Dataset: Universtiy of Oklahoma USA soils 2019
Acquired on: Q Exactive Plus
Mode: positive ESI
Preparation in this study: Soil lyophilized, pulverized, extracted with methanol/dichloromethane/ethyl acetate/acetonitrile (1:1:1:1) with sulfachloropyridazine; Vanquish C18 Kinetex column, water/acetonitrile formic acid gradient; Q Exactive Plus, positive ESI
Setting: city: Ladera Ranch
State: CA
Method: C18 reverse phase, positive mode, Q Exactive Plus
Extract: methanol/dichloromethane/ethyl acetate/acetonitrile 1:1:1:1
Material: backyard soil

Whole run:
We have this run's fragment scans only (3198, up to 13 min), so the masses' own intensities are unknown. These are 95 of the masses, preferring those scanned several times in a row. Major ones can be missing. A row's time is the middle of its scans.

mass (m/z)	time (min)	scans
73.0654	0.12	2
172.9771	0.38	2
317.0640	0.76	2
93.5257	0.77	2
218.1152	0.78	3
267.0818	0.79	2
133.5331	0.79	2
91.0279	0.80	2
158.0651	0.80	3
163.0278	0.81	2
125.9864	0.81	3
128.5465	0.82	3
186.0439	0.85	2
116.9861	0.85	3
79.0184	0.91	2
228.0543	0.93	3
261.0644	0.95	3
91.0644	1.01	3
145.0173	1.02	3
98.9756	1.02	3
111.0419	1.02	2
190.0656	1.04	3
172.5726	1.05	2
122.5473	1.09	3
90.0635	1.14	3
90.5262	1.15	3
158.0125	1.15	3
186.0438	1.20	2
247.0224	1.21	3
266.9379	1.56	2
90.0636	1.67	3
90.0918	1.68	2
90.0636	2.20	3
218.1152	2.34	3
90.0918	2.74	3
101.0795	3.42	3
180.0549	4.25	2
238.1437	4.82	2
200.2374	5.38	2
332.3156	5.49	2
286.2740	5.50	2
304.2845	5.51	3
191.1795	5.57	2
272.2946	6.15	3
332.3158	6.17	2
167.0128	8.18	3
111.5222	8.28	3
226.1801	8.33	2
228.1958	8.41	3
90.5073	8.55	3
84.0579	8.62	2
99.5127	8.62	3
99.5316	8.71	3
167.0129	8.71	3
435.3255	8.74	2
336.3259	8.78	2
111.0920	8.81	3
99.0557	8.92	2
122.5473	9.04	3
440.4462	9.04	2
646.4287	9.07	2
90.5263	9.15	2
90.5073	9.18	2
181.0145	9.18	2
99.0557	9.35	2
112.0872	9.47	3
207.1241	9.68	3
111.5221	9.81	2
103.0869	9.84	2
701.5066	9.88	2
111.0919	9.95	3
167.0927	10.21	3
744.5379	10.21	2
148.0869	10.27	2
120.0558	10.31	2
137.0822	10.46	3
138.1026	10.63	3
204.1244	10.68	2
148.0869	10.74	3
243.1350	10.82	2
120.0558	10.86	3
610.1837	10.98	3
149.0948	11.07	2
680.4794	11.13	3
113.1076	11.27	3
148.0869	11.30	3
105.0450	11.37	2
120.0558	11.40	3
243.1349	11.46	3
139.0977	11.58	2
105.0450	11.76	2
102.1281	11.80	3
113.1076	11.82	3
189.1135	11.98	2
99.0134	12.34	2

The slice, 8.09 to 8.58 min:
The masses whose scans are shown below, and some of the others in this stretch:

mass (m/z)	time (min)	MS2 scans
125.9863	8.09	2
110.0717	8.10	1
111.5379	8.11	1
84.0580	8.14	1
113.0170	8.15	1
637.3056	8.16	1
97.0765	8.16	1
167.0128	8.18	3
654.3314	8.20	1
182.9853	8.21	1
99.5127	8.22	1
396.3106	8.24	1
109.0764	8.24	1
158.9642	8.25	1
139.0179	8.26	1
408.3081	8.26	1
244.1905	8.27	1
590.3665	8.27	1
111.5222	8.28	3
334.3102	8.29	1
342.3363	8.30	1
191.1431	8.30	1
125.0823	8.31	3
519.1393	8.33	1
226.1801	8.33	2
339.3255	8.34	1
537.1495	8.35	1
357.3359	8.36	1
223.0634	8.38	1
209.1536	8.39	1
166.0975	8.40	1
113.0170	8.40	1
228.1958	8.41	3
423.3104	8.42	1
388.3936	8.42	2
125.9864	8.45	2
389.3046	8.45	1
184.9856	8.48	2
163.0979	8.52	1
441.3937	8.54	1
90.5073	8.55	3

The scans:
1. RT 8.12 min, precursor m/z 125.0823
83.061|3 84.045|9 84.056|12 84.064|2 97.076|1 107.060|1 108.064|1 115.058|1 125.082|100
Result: Low-mass fragments fit 97.076 C5H9N2+, 84.045 C4H6NO+, 83.061 C4H7N2+. Often a marker: 84.045 (glutamate or glutamine fragment); isomers are possible. No formula scored well. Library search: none.

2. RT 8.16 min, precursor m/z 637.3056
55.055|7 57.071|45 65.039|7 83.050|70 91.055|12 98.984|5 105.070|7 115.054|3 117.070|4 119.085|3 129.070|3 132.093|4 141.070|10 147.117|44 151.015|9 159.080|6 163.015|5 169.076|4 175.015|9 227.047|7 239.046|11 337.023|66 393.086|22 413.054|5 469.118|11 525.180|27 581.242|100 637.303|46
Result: Ion formula probably C33H51O8P2+. Estimated probability 0.66.
Peaks: m/z 55.055 C4H7+; m/z 57.071 C4H9+; m/z 65.039 C5H5+; m/z 83.050 C5H7O+; m/z 91.055 C7H7+; m/z 98.984 H4O4P+; m/z 105.070 C8H9+; m/z 141.070 C11H9+; m/z 147.117 C11H15+; m/z 151.015 C4H8O4P+; m/z 159.080 C11H11O+; m/z 163.015 C5H8O4P+; m/z 175.015 C6H8O4P+; m/z 227.047 C10H12O4P+; m/z 337.023 C11H15O8P2+; m/z 393.086 C15H23O8P2+; m/z 413.054 C17H19O8P2+; m/z 469.118 C21H27O8P2+; m/z 525.180 C25H35O8P2+; m/z 581.242 C29H43O8P2+ (loss of C4H8); m/z 637.303 precursor

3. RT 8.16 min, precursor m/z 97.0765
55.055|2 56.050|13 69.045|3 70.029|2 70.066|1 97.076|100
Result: Ion formula probably C5H9N2+. Estimated probability 0.88.
Peaks: m/z 55.055 C4H7+ (loss of CH2N2); m/z 56.050 C3H6N+ (loss of C2H3N); m/z 69.045 C3H5N2+ (loss of C2H4); m/z 70.066 C4H8N+ (loss of HCN); m/z 97.076 precursor

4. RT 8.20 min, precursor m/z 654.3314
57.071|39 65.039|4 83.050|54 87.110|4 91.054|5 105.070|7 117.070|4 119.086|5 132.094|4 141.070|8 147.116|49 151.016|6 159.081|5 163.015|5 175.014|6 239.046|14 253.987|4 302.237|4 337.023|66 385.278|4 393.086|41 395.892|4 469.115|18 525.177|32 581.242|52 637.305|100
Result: [M+NH4]+ of C33H50O8P2; best candidate, uncertain: CC(C)(C)c1ccc(OP2(=O)OCC3(CO2)COP(=O)(Oc2ccc(C(C)(C)C)cc2C(C)(C)C)OC3)c(C(C)(C)C)c1. Estimated probability 0.51.
Peaks: m/z 57.071 C4H9+; m/z 65.039 C5H5+; m/z 83.050 C5H7O+; m/z 91.054 C7H7+; m/z 105.070 C8H9+; m/z 119.086 C9H11+; m/z 141.070 C11H9+; m/z 147.116 C11H15+; m/z 151.016 C4H8O4P+; m/z 159.081 C11H11O+; m/z 163.015 C5H8O4P+; m/z 239.046 C11H12O4P+; m/z 337.023 C11H15O8P2+; m/z 393.086 C15H23O8P2+; m/z 581.242 C29H43O8P2+ (loss of C4H11N); m/z 637.305 C33H51O8P2+ (loss of NH3)
Possible structures for C33H50O8P2 [M+NH4]+ (probability): CC(C)(C)c1ccc(OP2(=O)OCC3(CO2)COP(=O)(Oc2ccc(C(C)(C)C)cc2C(C)(C)C)OC3)c(C(C)(C)C)c1, p=51%; not listed, p=49%

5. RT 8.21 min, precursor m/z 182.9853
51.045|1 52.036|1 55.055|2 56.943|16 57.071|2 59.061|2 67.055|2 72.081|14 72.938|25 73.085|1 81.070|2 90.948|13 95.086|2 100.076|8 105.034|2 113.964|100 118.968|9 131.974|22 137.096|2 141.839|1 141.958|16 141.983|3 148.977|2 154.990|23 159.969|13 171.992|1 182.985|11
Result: Likely inorganic or metal-containing ion. Estimated probability 0.80.

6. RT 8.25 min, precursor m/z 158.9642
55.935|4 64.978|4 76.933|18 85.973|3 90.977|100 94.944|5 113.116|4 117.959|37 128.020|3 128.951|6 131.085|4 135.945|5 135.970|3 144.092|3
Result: Likely salt cluster ion. Estimated probability 0.80.

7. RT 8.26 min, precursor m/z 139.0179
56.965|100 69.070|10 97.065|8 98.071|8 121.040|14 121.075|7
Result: Likely calcium adduct ion: CaC4H7N2O+. A better scan would help confirm this. Estimated probability 0.90.

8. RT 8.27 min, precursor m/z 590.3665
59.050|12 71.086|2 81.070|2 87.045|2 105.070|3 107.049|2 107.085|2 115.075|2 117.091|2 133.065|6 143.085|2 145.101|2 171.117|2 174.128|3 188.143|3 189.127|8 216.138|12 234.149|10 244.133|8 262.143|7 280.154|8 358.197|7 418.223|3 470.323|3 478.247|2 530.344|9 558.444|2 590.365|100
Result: Precursor loses C2H4O2 to 530.344. Candidate ion formulas, none certain: C26H57NO11P+ 0.65; C33H52NO8+ 0.13. Top candidate: [M+H]+ of C26H56NO11P. Assuming C26H57NO11P+: peaks explained: 530.344 C24H53NO9P+, 470.323 C22H49NO7P+, 418.223 C16H37NO9P+, 358.197 C14H33NO7P+, 280.154 C15H22NO4+, 262.143 C15H20NO3+, 234.149 C14H20NO2+, 216.138 C14H18NO+, 189.127 C13H17O+, 188.143 C13H18N+, 174.128 C12H16N+, 171.117 C13H15+, 145.101 C11H13+, 143.085 C11H11+, 133.065 C9H9O+, 117.091 C6H13O2+, 115.075 C6H11O2+, 107.085 C8H11+, 107.049 C7H7O+, 105.070 C8H9+, 87.045 C4H7O2+, 81.070 C6H9+, 71.086 C5H11+, 59.050 C3H7O+. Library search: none.

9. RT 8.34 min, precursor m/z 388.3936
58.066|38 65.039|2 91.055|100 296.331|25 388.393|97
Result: N-Benzyldimethylstearyl ammonium, CCCCCCCCCCCCCCCCCC[N+](C)(C)Cc1ccccc1 or a close isomer (C27H50N, [M]+). Estimated probability 0.97. Class: Benzene and substituted derivatives.
Peaks: m/z 58.066 C3H8N+; m/z 91.055 C7H7+; m/z 296.331 C20H42N+ (loss of C7H8); m/z 388.393 precursor

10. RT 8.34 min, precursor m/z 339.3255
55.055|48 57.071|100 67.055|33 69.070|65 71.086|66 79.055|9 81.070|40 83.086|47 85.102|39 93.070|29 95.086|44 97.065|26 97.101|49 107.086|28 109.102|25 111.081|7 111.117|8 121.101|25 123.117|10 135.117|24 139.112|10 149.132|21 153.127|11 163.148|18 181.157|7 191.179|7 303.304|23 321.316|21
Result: C22H43O2+; most likely C22H44O3 as [M+H-H2O]+. No structure assigned. Estimated probability 0.83. Class: Fatty Acyls.
Peaks: m/z 55.055 C4H7+; m/z 57.071 C4H9+; m/z 67.055 C5H7+; m/z 69.070 C5H9+; m/z 71.086 C5H11+; m/z 79.055 C6H7+; m/z 81.070 C6H9+; m/z 83.086 C6H11+; m/z 85.102 C6H13+; m/z 93.070 C7H9+; m/z 95.086 C7H11+; m/z 97.065 C6H9O+; m/z 97.101 C7H13+; m/z 107.086 C8H11+; m/z 109.102 C8H13+; m/z 111.081 C7H11O+; m/z 111.117 C8H15+; m/z 121.101 C9H13+; m/z 123.117 C9H15+; m/z 135.117 C10H15+; m/z 139.112 C9H15O+; m/z 149.132 C11H17+; m/z 153.127 C10H17O+; m/z 163.148 C12H19+; m/z 303.304 C22H39+ (loss of 2 H2O); m/z 321.316 C22H41O+ (loss of H2O)

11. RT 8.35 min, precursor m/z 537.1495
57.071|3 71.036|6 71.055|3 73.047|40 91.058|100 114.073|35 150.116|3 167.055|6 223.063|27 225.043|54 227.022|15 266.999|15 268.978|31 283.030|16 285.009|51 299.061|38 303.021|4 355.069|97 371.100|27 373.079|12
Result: Likely siloxane background ion. Estimated probability 0.95.

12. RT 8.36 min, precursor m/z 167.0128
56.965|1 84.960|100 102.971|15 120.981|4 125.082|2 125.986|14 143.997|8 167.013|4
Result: Likely calcium adduct ion: CaC5H7N2O2+. Estimated probability 0.89.

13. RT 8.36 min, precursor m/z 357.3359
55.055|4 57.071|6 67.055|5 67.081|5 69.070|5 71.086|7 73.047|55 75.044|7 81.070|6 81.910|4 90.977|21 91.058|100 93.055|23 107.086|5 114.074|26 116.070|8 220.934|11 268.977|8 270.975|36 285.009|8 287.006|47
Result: The ion is C22H45O3+. A better scan would help confirm this. Some main peaks are unassigned, so the spectrum may be mixed.

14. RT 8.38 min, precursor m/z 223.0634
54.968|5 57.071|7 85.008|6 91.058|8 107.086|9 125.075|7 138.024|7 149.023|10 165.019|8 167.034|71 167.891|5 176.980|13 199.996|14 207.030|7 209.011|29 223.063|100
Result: Low-mass fragments fit 107.086 C8H11+, 57.071 C4H9+. No formula scored well. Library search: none.

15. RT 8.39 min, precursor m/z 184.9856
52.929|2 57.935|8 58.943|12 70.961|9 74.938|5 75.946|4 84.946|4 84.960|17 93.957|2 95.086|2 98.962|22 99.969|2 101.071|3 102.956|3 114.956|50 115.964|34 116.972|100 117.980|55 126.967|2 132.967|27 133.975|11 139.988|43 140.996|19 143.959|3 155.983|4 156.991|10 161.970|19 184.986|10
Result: Likely inorganic or metal-containing ion. Estimated probability 0.80.

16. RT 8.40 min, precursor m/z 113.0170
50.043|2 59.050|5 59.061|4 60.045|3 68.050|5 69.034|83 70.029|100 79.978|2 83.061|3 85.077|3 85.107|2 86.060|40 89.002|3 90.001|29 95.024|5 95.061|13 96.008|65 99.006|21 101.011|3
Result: No formula scored well. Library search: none.

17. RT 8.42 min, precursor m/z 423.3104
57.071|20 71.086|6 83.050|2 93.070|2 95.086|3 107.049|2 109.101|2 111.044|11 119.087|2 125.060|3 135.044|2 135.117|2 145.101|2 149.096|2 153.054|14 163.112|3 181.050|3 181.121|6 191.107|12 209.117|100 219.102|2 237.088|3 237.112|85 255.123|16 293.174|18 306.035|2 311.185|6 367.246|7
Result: C25H43O5+; most likely C25H42O5 as [M+H]+. No structure assigned. Estimated probability 0.86.
Peaks: m/z 57.071 C4H9+; m/z 71.086 C5H11+; m/z 111.044 C6H7O2+; m/z 153.054 C8H9O3+; m/z 191.107 C12H15O2+; m/z 209.117 C12H17O3+; m/z 237.112 C13H17O4+; m/z 255.123 C13H19O5+; m/z 293.174 C17H25O4+; m/z 311.185 C17H27O5+

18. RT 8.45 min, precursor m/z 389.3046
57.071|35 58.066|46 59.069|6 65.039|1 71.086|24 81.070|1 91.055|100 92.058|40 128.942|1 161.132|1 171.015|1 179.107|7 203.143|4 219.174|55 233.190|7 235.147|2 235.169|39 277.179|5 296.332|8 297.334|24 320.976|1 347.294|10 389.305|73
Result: The ion is C25H41O3+. A better scan would help confirm this. Estimated probability 0.95.
Peaks: m/z 57.071 C4H9+; m/z 71.086 C5H11+; m/z 91.055 C7H7+; m/z 179.107 C11H15O2+; m/z 203.143 C14H19O+; m/z 219.174 C15H23O+; m/z 233.190 C16H25O+; m/z 235.169 C15H23O2+; m/z 277.179 C17H25O3+; m/z 347.294 C23H39O2+ (loss of C2H2O); m/z 389.305 precursor

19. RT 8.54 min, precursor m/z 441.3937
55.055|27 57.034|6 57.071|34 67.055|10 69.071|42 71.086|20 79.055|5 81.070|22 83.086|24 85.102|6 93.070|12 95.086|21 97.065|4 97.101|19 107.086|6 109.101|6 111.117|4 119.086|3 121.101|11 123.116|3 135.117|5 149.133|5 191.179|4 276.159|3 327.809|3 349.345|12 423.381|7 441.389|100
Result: [M+H]+ of C27H52O4. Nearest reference: MG 24:1; the fit is partial.
Peaks: m/z 55.055 C4H7+; m/z 57.034 C3H5O+; m/z 57.071 C4H9+; m/z 67.055 C5H7+; m/z 69.071 C5H9+; m/z 71.086 C5H11+; m/z 79.055 C6H7+; m/z 81.070 C6H9+; m/z 83.086 C6H11+; m/z 85.102 C6H13+; m/z 93.070 C7H9+; m/z 95.086 C7H11+; m/z 97.065 C6H9O+; m/z 97.101 C7H13+; m/z 107.086 C8H11+; m/z 109.101 C8H13+; m/z 111.117 C8H15+; m/z 119.086 C9H11+; m/z 121.101 C9H13+; m/z 123.116 C9H15+; m/z 135.117 C10H15+; m/z 149.133 C11H17+; m/z 191.179 C14H23+

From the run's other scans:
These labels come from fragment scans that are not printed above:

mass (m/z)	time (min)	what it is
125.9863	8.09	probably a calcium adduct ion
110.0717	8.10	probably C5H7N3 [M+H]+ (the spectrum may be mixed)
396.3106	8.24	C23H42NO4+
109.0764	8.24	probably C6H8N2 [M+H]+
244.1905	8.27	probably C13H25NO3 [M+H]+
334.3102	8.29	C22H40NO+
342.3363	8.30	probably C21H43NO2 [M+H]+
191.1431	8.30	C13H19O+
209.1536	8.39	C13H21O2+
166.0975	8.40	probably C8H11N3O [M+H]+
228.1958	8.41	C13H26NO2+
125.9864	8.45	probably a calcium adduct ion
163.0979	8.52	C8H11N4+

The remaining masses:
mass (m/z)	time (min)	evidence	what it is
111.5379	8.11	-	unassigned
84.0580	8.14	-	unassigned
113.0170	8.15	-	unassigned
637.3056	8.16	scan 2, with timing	probably [M+H]+ of the molecule that gives 654.3314 (C33H50O8P2), usually a lab contaminant
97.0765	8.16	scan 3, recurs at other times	tentatively C5H9N2+ (perhaps background, or a peak's tail)
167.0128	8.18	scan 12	probably a calcium adduct ion
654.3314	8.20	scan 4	tentatively CC(C)(C)c1ccc(OP2(=O)OCC3(CO2)COP(=O)(Oc2ccc(C(C)(C)C)cc2C(C)(C)C)OC3)c(C(C)(C)C)c1, C33H50O8P2 [M+NH4]+, usually a lab contaminant
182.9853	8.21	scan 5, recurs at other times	probably an inorganic or metal-containing ion (perhaps background, or a peak's tail)
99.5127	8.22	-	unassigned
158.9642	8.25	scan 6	probably a salt cluster ion
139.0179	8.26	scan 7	probably a calcium adduct ion
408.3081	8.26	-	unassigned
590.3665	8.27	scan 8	unassigned
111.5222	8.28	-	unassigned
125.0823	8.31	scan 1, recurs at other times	unassigned (perhaps background, or a peak's tail)
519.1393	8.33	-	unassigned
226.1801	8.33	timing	probably [M+H-H2O]+ of the molecule that gives 244.1905 (C13H25NO3)
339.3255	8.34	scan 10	probably C22H44O3 [M+H-H2O]+
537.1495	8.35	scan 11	probably a siloxane background ion
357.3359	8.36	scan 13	probably C22H45O3+ (the spectrum may be mixed)
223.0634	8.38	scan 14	unassigned
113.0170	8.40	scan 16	unassigned
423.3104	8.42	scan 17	probably C25H42O5 [M+H]+
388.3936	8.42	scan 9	N-Benzyldimethylstearyl ammonium or an isomer, C27H50N [M]+, usually a lab contaminant
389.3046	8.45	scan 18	probably C25H41O3+
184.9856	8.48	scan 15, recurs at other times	probably an inorganic or metal-containing ion (perhaps background, or a peak's tail)
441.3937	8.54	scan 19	tentatively MG 24:1 or an isomer, C27H52O4 [M+H]+
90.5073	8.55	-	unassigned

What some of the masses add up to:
- At 8.20 min, 2 masses probably come from one molecule, tentatively CC(C)(C)c1ccc(OP2(=O)OCC3(CO2)COP(=O)(Oc2ccc(C(C)(C)C)cc2C(C)(C)C)OC3)c(C(C)(C)C)c1 (C33H50O8P2), usually a lab contaminant: 654.3314 [M+NH4]+ and 637.3056 [M+H]+.
- At 8.27 min, 2 masses probably come from one molecule, C13H25NO3: 244.1905 [M+H]+ and 226.1801 [M+H-H2O]+.